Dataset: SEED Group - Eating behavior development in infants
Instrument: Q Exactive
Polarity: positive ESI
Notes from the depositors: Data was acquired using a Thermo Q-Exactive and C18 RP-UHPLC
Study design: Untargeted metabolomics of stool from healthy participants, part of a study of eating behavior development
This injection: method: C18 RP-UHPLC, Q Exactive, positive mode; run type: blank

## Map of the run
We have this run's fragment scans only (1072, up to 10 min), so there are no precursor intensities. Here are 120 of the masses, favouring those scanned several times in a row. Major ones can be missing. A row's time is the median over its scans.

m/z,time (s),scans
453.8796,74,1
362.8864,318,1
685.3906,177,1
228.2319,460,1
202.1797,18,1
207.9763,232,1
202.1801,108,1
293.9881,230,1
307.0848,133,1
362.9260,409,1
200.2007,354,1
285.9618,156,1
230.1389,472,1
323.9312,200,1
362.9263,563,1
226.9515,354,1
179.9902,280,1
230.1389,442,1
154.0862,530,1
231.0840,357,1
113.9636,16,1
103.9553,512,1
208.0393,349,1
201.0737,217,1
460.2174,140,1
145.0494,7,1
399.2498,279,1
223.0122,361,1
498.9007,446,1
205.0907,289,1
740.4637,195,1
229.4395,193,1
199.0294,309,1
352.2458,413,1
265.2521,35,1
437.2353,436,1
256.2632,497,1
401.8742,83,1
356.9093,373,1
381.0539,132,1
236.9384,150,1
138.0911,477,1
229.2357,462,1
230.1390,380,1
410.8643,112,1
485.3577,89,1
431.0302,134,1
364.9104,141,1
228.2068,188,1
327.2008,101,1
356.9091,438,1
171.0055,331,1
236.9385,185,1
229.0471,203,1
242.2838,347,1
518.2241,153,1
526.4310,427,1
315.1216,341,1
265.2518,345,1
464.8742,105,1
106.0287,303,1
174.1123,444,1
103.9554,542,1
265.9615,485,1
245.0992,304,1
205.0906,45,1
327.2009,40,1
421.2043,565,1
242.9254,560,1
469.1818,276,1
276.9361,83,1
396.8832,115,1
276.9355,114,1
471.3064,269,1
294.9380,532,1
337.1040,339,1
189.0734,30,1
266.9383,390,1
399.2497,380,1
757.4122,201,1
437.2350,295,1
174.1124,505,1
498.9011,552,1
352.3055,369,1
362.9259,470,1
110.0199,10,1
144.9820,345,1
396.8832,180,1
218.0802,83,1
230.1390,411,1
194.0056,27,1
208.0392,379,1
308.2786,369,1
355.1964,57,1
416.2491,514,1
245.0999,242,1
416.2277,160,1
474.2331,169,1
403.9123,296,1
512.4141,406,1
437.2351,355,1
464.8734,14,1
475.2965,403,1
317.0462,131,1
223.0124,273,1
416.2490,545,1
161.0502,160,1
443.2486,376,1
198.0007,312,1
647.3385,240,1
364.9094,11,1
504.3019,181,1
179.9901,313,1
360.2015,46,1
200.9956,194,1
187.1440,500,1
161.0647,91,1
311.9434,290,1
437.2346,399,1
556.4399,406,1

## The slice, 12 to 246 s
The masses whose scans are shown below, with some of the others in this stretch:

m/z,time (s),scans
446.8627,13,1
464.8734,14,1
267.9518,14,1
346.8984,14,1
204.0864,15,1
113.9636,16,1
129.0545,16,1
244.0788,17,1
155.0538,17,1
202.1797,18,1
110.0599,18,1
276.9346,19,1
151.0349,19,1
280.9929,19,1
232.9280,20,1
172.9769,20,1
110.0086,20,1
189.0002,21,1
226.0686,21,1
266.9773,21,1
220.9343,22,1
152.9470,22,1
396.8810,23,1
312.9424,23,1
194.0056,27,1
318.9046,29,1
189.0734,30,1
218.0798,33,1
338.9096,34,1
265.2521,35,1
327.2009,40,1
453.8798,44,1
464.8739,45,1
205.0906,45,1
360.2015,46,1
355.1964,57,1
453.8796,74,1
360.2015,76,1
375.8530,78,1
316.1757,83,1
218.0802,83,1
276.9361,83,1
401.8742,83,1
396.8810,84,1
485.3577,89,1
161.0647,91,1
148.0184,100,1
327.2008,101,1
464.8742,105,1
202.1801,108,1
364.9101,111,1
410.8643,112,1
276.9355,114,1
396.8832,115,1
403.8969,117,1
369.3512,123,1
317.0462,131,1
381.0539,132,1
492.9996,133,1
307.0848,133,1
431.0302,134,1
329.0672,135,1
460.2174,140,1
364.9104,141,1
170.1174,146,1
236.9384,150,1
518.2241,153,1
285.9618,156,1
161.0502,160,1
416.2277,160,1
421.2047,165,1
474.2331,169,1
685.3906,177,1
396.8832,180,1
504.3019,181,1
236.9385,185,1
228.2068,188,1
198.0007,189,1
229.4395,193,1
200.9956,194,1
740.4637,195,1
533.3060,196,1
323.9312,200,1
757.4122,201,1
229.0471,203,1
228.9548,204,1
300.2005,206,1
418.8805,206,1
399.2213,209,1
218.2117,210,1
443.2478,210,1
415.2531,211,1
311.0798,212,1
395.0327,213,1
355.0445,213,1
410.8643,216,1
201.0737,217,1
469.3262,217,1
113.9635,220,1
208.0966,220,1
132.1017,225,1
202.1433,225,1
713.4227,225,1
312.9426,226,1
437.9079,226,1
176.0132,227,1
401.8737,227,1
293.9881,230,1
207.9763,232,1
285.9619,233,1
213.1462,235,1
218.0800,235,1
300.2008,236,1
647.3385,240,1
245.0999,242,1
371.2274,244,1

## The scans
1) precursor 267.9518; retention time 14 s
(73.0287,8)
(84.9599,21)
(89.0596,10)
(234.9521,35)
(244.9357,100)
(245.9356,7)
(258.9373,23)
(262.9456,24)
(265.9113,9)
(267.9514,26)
Likely inorganic or metal-containing ion. (p = 0.80)

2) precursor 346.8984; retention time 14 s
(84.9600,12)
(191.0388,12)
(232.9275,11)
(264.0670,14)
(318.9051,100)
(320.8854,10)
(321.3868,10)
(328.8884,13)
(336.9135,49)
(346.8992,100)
Likely inorganic or metal-containing ion. (p = 0.80)

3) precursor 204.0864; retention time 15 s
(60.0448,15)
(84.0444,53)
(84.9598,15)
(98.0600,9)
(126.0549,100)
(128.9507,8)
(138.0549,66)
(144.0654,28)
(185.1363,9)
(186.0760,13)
Likely N-acetylglucosamine, CC(=O)NC1C(O)OC(CO)C(O)C1O or a close isomer (C8H15NO6, [M+H-H2O]+). (p = 0.76). Likely class: Organooxygen compounds.
Possible structures for C8H15NO6 [M+H-H2O]+ (probability): N-acetylglucosamine, CC(=O)NC1C(O)OC(CO)C(O)C1O 0.22; N-Acetyl-D-Mannosamine, CC(=O)NC(C=O)C(O)C(O)C(O)CO 0.05; none of these 0.73
Annotated peaks: m/z 60.0448 C2H6NO+; m/z 84.0444 C4H6NO+; m/z 98.0600 C5H8NO+; m/z 126.0549 C6H8NO2+ (loss of C2H6O3); m/z 138.0549 C7H8NO2+; m/z 144.0654 C6H10NO3+ (loss of C2H4O2); m/z 186.0760 C8H12NO4+ (loss of H2O)

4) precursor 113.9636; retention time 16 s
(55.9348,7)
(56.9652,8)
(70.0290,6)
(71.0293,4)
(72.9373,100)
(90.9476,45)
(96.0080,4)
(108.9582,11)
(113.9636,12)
Reads as iron adduct ion (FeC2H4NO+). (p = 0.97)

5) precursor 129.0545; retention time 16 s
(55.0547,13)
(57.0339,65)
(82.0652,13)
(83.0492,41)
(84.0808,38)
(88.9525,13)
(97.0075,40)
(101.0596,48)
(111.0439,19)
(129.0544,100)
Mass differences fit H2O to 111.0439, CO to 101.0596, CH2O2 to 83.0492, C2H2O3 to 55.0547. Low-mass fragments fit 111.0439 C6H7O2+, 101.0596 C5H9O2+, 83.0492 C5H7O+, 57.0339 C3H5O+, 55.0547 C4H7+. No formula scored well. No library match.

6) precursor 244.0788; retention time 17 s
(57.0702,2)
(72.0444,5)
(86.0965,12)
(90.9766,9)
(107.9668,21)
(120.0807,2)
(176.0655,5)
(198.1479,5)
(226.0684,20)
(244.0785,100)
Ion formula C8H15NNaO6+; adduct and structure open. This scan alone may not settle the call.

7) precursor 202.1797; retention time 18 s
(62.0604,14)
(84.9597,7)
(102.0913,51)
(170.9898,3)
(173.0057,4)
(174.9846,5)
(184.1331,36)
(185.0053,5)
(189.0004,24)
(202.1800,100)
Tentatively 4-Hydroxy-1-(2-hydroxyethyl)-2,2,6,6-tetramethylpiperidine, CC1(C)CC(O)CC(C)(C)N1CCO or a related isomer (C11H23NO2, [M+H]+).

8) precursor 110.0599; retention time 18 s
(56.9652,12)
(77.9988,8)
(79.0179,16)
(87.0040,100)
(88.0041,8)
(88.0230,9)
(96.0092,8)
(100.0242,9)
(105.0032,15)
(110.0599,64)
Ion formula C6H8NO+; adduct and structure open. This scan alone may not settle the call. Some main peaks are unassigned, so the spectrum may be mixed.

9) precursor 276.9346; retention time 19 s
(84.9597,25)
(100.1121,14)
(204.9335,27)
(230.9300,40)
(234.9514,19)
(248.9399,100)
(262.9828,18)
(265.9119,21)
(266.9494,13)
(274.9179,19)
Likely inorganic or metal-containing ion. (p = 0.80)

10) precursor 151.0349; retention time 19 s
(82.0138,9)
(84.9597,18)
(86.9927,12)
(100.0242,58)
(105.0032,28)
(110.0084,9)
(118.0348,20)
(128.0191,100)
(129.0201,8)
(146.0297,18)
Reads as magnesium adduct ion (MgC5H7N2O2+). This scan alone may not settle the call. (p = 0.77)

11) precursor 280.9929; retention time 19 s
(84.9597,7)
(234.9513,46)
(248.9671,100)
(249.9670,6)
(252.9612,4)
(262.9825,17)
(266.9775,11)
Likely inorganic or metal-containing ion. (p = 0.80)

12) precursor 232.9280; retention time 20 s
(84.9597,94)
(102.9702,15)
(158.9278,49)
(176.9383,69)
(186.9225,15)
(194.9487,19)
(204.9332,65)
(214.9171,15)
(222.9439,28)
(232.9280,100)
Likely inorganic or metal-containing ion. (p = 0.80)

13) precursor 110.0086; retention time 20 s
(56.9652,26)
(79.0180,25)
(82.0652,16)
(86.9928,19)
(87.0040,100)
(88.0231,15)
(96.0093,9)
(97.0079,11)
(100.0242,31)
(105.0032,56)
Reads as magnesium adduct ion (MgC3H4NO2+). (p = 0.94)

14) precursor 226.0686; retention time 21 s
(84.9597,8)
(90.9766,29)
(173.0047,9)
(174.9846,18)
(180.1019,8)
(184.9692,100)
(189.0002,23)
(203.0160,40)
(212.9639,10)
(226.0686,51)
Ion formula C8H13NNaO5+; adduct and structure open. This ion alone may not settle the call. Some main peaks are unassigned, so the spectrum may be mixed.

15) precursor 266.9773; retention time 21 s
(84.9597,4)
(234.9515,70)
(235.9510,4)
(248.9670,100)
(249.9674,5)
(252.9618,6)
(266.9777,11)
Likely inorganic or metal-containing ion. (p = 0.80)

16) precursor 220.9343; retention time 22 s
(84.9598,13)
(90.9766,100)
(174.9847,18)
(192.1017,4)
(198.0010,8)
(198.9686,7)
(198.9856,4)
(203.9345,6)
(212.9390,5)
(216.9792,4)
Likely inorganic or metal-containing ion. (p = 0.80)

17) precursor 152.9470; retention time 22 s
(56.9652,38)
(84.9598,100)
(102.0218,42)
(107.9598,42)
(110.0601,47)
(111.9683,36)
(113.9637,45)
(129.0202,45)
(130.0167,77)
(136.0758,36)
No formula scored well. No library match.

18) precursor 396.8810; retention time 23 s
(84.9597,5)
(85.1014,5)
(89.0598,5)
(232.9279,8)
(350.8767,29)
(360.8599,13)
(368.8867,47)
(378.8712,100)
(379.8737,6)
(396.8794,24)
Likely inorganic or metal-containing ion. (p = 0.80)

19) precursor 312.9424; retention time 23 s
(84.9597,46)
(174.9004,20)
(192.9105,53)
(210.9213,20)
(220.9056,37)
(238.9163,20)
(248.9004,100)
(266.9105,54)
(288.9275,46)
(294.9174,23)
Likely inorganic or metal-containing ion. (p = 0.80)

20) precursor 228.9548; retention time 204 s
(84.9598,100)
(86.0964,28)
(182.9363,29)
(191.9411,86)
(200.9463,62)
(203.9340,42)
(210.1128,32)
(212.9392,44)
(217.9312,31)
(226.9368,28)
Likely inorganic or metal-containing ion. (p = 0.80)

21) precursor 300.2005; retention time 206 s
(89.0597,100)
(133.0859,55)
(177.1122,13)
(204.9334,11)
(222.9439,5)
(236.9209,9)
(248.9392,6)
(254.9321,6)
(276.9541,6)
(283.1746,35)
[M+NH4]+ of C12H26O7, probably Hexaethylene glycol, OCCOCCOCCOCCOCCOCCO. (p = 0.90).
Possible structures for C12H26O7 [M+NH4]+ (probability): Hexaethylene glycol, OCCOCCOCCOCCOCCOCCO 0.90; none of these 0.10
Annotated peaks: m/z 89.0597 C4H9O2+ (piece *CCOCCO); m/z 133.0859 C6H13O3+ (piece *CCOCCOCCO); m/z 283.1746 C12H27O7+ (loss of NH3)

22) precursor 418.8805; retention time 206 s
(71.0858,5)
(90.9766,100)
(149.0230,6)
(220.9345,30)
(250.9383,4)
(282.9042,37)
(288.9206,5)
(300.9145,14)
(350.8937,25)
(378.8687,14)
Likely inorganic or metal-containing ion. (p = 0.80)

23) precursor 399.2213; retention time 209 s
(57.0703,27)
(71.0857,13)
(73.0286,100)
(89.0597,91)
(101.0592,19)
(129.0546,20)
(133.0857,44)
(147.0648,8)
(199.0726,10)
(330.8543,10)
C17H35O10+; most likely C17H34O10 as [M+H]+. No structure assigned. (p = 0.90).
Possible structures for C17H34O10 [M+H]+ (probability): O=COCCOCCOCCOCCOCCOCCOCCOCCO (in silico) 0.17; O=C(O)CCOCCOCCOCCOCCOCCOCCOCCO 0.15; none of these 0.68
Annotated peaks: m/z 57.0703 C4H9+; m/z 71.0857 C5H11+; m/z 73.0286 C3H5O2+; m/z 89.0597 C4H9O2+; m/z 101.0592 C5H9O2+; m/z 129.0546 C6H9O3+; m/z 133.0857 C6H13O3+; m/z 147.0648 C6H11O4+

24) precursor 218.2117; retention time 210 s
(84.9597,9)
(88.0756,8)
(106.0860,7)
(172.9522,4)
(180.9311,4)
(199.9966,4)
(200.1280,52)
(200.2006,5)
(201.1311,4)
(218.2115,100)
Ion formula probably C12H28NO2+.

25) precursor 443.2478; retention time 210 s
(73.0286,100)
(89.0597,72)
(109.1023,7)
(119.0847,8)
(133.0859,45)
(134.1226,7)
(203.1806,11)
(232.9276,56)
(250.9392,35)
Ion formula probably C19H39O11+. (p = 0.55).
Possible structures for C19H38O11 [M+H]+ (probability): O=COCCOCCOCCOCCOCCOCCOCCOCCOCCO (in silico) 0.14; none of these 0.86
Annotated peaks: m/z 73.0286 C3H5O2+; m/z 89.0597 C4H9O2+; m/z 119.0847 C9H11+; m/z 133.0859 C6H13O3+

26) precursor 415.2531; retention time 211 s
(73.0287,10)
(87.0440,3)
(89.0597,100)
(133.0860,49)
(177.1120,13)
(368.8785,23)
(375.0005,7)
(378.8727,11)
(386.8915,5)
Tentatively Nonaethylene glycol, OCCOCCOCCOCCOCCOCCOCCOCCOCCO (C18H38O10, [M+H]+). (p = 0.60).
Possible structures for C18H38O10 [M+H]+ (probability): Nonaethylene glycol, OCCOCCOCCOCCOCCOCCOCCOCCOCCO 0.60; none of these 0.40
Annotated peaks: m/z 73.0287 C3H5O2+; m/z 89.0597 C4H9O2+; m/z 133.0860 C6H13O3+; m/z 177.1120 C8H17O4+

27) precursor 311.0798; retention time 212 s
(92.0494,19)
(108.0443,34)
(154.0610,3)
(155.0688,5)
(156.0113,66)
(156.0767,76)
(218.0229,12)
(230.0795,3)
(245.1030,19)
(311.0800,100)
[M+H]+ of Sulfadimethoxine (C12H14N4O4S); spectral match. O=S(=O)(Nc1cc(OC)nc(OC)n1)c1ccc(N)cc1 Alternative with the same formula: Sulfadoxine (COc1ncnc(NS(=O)(=O)c2ccc(N)cc2)c1OC).
Annotated peaks: m/z 92.0494 C6H6N+; m/z 108.0443 C6H6NO+; m/z 154.0610 C6H8N3O2+; m/z 156.0113 C6H6NO2S+; m/z 156.0767 C6H10N3O2+; m/z 218.0229 C6H8N3O4S+ (loss of C6H7N); m/z 245.1030 C12H13N4O2+ (loss of H2O2S); m/z 311.0800 C12H15N4O4S+ precursor

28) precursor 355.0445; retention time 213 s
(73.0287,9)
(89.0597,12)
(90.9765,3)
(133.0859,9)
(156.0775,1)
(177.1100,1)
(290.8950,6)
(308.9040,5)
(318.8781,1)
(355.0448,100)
Elutes with scan 27, and the two masses fit one molecule, C12H14N4O4S, as [M+H]+ there and [M+2Na-H]+ here. Going by this scan only: Low-mass fragments fit 133.0859 C6H13O3+, 89.0597 C4H9O2+, 73.0287 C3H5O2+. Formula candidates: C10H17N2O8P2+, score 0.27. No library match.

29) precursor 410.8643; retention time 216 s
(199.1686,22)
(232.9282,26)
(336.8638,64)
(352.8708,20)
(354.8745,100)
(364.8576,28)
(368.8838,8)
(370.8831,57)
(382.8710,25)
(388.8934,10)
Likely inorganic or metal-containing ion. (p = 0.80)

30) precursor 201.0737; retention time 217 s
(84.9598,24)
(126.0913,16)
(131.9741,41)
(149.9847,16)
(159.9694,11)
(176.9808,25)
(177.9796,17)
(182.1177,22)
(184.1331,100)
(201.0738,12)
No formula scored well. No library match.

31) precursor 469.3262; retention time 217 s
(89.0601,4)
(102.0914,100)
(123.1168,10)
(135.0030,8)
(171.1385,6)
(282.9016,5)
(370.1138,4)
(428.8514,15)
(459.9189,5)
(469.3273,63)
Ion formula probably C25H45N2O6+. (p = 0.52).
Annotated peaks: m/z 102.0914 C5H12NO+; m/z 123.1168 C9H15+; m/z 135.0030 C2H3N2O5+; m/z 171.1385 C10H19O2+; m/z 469.3273 C25H45N2O6+ precursor

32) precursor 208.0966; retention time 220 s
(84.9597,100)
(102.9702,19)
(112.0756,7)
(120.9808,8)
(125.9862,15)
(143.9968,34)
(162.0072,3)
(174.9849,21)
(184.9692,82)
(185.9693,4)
Ion formula C11H14NO3+; adduct and structure open. This scan alone may not settle the call. Some main peaks are unassigned, so the spectrum may be mixed.

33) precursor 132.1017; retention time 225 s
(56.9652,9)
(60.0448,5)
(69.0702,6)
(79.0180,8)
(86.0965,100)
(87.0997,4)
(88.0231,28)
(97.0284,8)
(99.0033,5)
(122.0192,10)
Tentatively Leucine, CC(C)CC(N)C(=O)O or a related isomer (C6H13NO2, [M+H]+). (p = 0.50).
Annotated peaks: m/z 60.0448 C2H6NO+ (loss of C4H8O); m/z 69.0702 C5H9+ (loss of CH5NO2); m/z 86.0965 C5H12N+ (loss of CH2O2)

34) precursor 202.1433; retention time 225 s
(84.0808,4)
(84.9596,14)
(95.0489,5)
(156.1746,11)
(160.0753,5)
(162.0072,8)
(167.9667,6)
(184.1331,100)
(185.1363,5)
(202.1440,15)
Ion formula probably C10H20NO3+. (p = 0.88).
Annotated peaks: m/z 84.0808 C5H10N+; m/z 95.0489 C6H7O+; m/z 184.1331 C10H18NO2+ (loss of H2O); m/z 202.1440 C10H20NO3+ precursor

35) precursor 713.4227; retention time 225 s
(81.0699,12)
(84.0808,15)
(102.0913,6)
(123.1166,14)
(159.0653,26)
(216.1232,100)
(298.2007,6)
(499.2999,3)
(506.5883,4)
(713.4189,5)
Ion formula probably C36H61N2O12+. (p = 0.67).
Annotated peaks: m/z 81.0699 C6H9+; m/z 84.0808 C5H10N+; m/z 102.0913 C5H12NO+; m/z 123.1166 C9H15+; m/z 159.0653 C7H11O4+; m/z 216.1232 C10H18NO4+; m/z 298.2007 C16H28NO4+; m/z 713.4189 C36H61N2O12+ precursor

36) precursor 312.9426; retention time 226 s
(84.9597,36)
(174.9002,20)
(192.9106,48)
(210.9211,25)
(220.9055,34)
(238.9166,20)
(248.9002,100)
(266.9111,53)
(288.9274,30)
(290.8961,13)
Likely inorganic or metal-containing ion. (p = 0.80)

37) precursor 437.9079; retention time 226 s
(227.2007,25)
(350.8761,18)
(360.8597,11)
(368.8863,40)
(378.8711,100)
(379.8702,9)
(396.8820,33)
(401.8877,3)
Likely inorganic or metal-containing ion. (p = 0.80)

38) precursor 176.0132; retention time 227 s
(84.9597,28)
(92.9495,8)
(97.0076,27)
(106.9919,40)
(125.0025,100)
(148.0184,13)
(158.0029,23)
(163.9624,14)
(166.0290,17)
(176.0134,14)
Reads as calcium adduct ion (CaC6H6N3O+). (p = 0.83)

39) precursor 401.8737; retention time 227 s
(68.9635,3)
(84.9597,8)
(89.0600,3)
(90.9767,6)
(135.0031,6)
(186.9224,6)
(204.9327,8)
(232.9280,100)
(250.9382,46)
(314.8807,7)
Likely inorganic or metal-containing ion. (p = 0.80)

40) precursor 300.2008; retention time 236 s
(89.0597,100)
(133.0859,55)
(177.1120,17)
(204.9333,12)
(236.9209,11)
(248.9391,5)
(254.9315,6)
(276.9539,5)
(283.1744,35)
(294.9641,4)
Best structure, with high confidence: Hexaethylene glycol, OCCOCCOCCOCCOCCOCCO (C12H26O7, [M+NH4]+). (p = 0.91).
Possible structures for C12H26O7 [M+NH4]+ (probability): Hexaethylene glycol, OCCOCCOCCOCCOCCOCCO 0.91; none of these 0.09
Annotated peaks: m/z 89.0597 C4H9O2+ (piece *CCOCCO); m/z 133.0859 C6H13O3+ (piece *CCOCCOCCO); m/z 283.1744 C12H27O7+ (loss of NH3)

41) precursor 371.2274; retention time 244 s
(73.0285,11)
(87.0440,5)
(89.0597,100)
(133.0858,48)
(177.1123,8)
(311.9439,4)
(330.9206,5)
Best structure, with high confidence: Octaethylene glycol, OCCOCCOCCOCCOCCOCCOCCOCCO (C16H34O9, [M+H]+). (p = 0.91).
Possible structures for C16H34O9 [M+H]+ (probability): Octaethylene glycol, OCCOCCOCCOCCOCCOCCOCCOCCO 0.91; none of these 0.09
Annotated peaks: m/z 73.0285 C3H5O2+; m/z 87.0440 C4H7O2+; m/z 89.0597 C4H9O2+ (piece *CCOCCO); m/z 133.0858 C6H13O3+ (piece *CCOCCOCCO); m/z 177.1123 C8H17O4+ (piece *CCOCCOCCOCCO)

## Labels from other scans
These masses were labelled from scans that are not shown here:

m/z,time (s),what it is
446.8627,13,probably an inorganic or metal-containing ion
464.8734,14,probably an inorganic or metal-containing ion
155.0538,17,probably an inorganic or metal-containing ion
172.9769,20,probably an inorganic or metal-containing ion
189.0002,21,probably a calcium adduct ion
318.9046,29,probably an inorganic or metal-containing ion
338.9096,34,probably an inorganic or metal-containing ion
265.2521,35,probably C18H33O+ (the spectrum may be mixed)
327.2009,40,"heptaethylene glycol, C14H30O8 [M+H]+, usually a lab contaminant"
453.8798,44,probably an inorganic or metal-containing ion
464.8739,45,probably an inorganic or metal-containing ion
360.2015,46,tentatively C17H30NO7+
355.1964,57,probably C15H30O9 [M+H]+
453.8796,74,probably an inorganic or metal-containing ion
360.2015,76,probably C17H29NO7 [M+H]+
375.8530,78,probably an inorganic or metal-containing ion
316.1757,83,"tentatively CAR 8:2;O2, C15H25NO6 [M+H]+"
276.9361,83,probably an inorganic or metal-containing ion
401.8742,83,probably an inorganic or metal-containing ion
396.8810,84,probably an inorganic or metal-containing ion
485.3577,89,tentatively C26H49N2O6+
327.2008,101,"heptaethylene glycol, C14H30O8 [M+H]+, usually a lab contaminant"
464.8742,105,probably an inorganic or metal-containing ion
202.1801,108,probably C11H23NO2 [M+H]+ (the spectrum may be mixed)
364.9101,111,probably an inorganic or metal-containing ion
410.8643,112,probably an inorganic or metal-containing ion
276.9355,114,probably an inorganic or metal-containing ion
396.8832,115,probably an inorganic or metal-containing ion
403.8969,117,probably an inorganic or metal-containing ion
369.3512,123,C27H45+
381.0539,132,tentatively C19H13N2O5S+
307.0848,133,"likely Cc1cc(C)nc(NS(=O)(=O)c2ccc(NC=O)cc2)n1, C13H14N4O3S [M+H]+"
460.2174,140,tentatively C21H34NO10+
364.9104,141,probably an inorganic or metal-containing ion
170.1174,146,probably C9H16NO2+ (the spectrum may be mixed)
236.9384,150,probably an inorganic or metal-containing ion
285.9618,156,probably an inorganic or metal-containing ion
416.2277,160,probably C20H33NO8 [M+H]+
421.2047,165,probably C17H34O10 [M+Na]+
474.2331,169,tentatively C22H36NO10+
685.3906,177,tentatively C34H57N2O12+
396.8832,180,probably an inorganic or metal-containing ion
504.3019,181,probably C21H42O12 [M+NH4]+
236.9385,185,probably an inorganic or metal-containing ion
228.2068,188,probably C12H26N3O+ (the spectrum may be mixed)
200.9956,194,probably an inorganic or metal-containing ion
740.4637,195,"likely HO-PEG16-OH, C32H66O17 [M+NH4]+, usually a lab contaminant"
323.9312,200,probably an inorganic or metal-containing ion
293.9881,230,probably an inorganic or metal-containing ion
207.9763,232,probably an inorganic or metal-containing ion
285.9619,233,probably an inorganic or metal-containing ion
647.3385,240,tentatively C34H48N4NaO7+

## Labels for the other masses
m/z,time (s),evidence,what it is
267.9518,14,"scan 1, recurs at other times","probably an inorganic or metal-containing ion (perhaps background, or a peak's tail)"
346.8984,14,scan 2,probably an inorganic or metal-containing ion
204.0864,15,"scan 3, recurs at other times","likely N-acetylglucosamine or an isomer, C8H15NO6 [M+H-H2O]+ (perhaps background, or a peak's tail)"
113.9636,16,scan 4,probably an iron adduct ion
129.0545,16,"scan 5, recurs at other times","no label (perhaps background, or a peak's tail)"
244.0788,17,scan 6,probably C8H15NNaO6+
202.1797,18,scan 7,"tentatively 4-Hydroxy-1-(2-hydroxyethyl)-2,2,6,6-tetramethylpiperidine or an isomer, C11H23NO2 [M+H]+, usually a lab contaminant"
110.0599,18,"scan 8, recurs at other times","probably C6H8NO+ (the spectrum may be mixed) (perhaps background, or a peak's tail)"
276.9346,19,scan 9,probably an inorganic or metal-containing ion
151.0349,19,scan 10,probably a magnesium adduct ion
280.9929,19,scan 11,probably an inorganic or metal-containing ion
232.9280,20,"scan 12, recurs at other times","probably an inorganic or metal-containing ion (perhaps background, or a peak's tail)"
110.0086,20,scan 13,probably a magnesium adduct ion
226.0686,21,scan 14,probably C8H13NNaO5+ (the spectrum may be mixed)
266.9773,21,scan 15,probably an inorganic or metal-containing ion
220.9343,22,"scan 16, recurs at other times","probably an inorganic or metal-containing ion (perhaps background, or a peak's tail)"
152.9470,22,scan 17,no label
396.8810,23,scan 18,probably an inorganic or metal-containing ion
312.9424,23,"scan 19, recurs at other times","probably an inorganic or metal-containing ion (perhaps background, or a peak's tail)"
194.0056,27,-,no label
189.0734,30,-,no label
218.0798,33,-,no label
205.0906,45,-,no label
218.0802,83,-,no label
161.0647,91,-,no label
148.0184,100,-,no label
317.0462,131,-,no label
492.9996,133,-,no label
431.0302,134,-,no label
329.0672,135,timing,probably [M+Na]+ of the molecule that gives 307.0848 (likely Cc1cc(C)nc(NS(=O)(=O)c2ccc(NC=O)cc2)n1)
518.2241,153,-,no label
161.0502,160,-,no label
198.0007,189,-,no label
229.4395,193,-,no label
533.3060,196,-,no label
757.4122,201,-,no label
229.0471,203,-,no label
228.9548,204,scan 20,probably an inorganic or metal-containing ion
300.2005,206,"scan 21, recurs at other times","likely Hexaethylene glycol, C12H26O7 [M+NH4]+, usually a lab contaminant (perhaps background, or a peak's tail)"
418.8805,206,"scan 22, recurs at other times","probably an inorganic or metal-containing ion (perhaps background, or a peak's tail)"
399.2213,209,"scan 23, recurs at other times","probably C17H34O10 [M+H]+ (perhaps background, or a peak's tail)"
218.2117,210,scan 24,tentatively C12H28NO2+
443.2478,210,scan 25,tentatively C19H39O11+
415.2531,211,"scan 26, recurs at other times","tentatively Nonaethylene glycol, C18H38O10 [M+H]+, usually a lab contaminant (perhaps background, or a peak's tail)"
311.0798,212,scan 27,"putatively Sulfadimethoxine or an isomer, C12H14N4O4S [M+H]+, often an added standard"
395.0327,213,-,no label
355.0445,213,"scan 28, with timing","probably [M+2Na-H]+ of the molecule that gives 311.0798 (putatively Sulfadimethoxine or an isomer), often an added standard"
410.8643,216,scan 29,probably an inorganic or metal-containing ion
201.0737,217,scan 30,no label
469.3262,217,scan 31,tentatively C25H45N2O6+
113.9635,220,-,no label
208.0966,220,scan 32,probably C11H14NO3+ (the spectrum may be mixed)
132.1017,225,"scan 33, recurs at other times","tentatively Leucine or an isomer, C6H13NO2 [M+H]+ (perhaps background, or a peak's tail)"
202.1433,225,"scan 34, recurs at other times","tentatively C10H20NO3+ (perhaps background, or a peak's tail)"
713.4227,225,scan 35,tentatively C36H61N2O12+
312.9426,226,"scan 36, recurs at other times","probably an inorganic or metal-containing ion (perhaps background, or a peak's tail)"
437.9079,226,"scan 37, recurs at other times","probably an inorganic or metal-containing ion (perhaps background, or a peak's tail)"
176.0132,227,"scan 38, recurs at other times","probably a calcium adduct ion (perhaps background, or a peak's tail)"
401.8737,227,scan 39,probably an inorganic or metal-containing ion
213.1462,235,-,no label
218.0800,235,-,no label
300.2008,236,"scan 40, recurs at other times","Hexaethylene glycol, C12H26O7 [M+NH4]+, usually a lab contaminant (perhaps background, or a peak's tail)"
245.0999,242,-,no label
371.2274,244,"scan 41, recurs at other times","Octaethylene glycol, C16H34O9 [M+H]+, usually a lab contaminant (perhaps background, or a peak's tail)"

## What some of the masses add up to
- At 133 s, 2 masses probably come from one molecule, likely Cc1cc(C)nc(NS(=O)(=O)c2ccc(NC=O)cc2)n1 (C13H14N4O3S): 307.0848 [M+H]+ and 329.0672 [M+Na]+.
- At 212 s, 2 masses probably come from one molecule, putatively Sulfadimethoxine or an isomer (C12H14N4O4S), often an added standard: 311.0798 [M+H]+ and 355.0445 [M+2Na-H]+.